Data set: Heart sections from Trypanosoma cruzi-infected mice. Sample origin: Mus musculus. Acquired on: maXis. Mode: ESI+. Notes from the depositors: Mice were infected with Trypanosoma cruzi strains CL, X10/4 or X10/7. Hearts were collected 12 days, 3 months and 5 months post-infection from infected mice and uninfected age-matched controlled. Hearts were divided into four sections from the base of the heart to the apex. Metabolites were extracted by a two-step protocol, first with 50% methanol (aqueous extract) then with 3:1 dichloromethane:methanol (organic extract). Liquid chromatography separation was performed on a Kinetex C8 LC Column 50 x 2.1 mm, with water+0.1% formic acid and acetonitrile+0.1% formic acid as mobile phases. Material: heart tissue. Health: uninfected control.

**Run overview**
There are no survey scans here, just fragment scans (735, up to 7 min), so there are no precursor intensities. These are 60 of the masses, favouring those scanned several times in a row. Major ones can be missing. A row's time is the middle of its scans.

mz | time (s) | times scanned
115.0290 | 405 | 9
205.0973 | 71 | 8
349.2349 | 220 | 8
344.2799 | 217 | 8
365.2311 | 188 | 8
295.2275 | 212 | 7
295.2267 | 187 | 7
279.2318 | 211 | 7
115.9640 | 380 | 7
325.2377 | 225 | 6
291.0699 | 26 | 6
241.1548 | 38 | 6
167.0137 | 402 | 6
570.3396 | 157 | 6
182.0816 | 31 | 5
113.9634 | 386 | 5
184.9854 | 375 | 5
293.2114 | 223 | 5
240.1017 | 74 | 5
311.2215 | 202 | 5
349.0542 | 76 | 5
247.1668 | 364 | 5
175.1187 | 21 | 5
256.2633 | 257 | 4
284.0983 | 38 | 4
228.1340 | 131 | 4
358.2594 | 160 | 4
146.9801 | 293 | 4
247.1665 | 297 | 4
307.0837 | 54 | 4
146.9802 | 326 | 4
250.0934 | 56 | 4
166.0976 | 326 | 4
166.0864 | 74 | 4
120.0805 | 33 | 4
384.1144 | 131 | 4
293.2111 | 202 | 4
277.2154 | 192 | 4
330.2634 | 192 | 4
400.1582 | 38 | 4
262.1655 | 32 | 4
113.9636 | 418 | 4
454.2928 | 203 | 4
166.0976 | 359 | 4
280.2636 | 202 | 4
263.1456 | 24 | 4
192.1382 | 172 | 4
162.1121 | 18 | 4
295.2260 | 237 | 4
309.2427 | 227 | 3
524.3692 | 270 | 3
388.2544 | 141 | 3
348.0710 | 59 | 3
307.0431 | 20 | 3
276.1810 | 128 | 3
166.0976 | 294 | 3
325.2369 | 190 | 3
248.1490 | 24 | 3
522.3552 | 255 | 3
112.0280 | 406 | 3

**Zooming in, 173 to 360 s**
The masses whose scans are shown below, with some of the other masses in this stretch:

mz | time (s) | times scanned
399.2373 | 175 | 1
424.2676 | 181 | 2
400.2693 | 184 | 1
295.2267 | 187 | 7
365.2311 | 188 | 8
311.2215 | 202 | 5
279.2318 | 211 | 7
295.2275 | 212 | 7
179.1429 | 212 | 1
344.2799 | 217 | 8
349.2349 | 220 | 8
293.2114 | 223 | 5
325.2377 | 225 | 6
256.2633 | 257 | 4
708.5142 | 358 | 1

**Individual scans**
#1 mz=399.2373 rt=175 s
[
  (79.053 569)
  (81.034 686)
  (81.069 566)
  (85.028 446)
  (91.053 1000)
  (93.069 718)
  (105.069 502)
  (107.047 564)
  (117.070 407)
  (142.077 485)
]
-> C21H35O7+; most likely C21H34O7 as [M+H]+. No structure assigned. Estimated probability 0.78.
Annotated peaks:
79.053: C6H7+
81.034: C5H5O+
81.069: C6H9+
85.028: C4H5O2+
93.069: C7H9+
105.069: C8H9+
117.070: C9H9+
142.077: C11H10+•

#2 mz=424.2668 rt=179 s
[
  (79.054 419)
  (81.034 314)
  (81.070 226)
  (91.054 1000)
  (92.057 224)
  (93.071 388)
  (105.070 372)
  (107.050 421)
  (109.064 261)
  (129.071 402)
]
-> Best ion formula, uncertain: C23H38NO6+. This scan alone may not settle the call. Estimated probability 0.64.
Annotated peaks:
79.054: C6H7+
81.034: C5H5O+
81.070: C6H9+
91.054: C7H7+
93.071: C7H9+
105.070: C8H9+
107.050: C7H7O+
109.064: C7H9O+
129.071: C10H9+

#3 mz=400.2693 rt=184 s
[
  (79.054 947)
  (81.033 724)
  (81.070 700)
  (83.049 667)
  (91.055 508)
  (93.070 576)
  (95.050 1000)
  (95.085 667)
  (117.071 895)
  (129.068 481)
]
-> Best ion formula, uncertain: C21H38NO6+. Estimated probability 0.55.
Annotated peaks:
79.054: C6H7+
81.033: C5H5O+
81.070: C6H9+
83.049: C5H7O+
91.055: C7H7+
93.070: C7H9+
95.050: C6H7O+
95.085: C7H11+
117.071: C9H9+

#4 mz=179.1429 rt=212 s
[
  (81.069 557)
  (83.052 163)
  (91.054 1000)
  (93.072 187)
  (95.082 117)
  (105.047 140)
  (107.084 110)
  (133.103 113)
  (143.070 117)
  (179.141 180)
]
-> C12H19O+; most likely C12H18O as [M+H]+. No structure assigned. Estimated probability 0.87.
Annotated peaks:
81.069: C6H9+
91.054: C7H7+
107.084: C8H11+
179.141: precursor
Chance of each structure for C12H18O [M+H]+:
2-cyclohexylidenecyclohexan-1-one, O=C1CCCCC1=C1CCCCC1, p=0.13
4-methylundec-4-en-10-ynal, C#CCCCCC=C(C)CCC=O, p=0.04
tricyclo[5.3.1.01,7]undecane-8-carbaldehyde, O=CC1CCC23CCCCCC12C3, p=0.04
not listed, p=0.79

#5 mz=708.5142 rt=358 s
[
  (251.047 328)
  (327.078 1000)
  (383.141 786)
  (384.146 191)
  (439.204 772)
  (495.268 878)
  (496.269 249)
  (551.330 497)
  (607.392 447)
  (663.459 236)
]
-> Losses from the precursor: C2H7N to 663.459.

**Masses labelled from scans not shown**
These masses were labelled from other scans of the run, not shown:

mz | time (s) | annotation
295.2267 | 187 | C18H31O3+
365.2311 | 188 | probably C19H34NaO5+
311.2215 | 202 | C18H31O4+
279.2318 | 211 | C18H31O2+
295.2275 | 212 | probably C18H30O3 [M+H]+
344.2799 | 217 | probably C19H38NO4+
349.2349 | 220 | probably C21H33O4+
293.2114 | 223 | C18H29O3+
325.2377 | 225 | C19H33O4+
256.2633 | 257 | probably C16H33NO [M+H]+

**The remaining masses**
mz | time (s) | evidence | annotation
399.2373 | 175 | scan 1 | probably C21H34O7 [M+H]+
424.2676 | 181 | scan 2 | tentatively C23H38NO6+
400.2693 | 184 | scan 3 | tentatively C21H38NO6+
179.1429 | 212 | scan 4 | probably C12H18O [M+H]+
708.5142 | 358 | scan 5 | unlabelled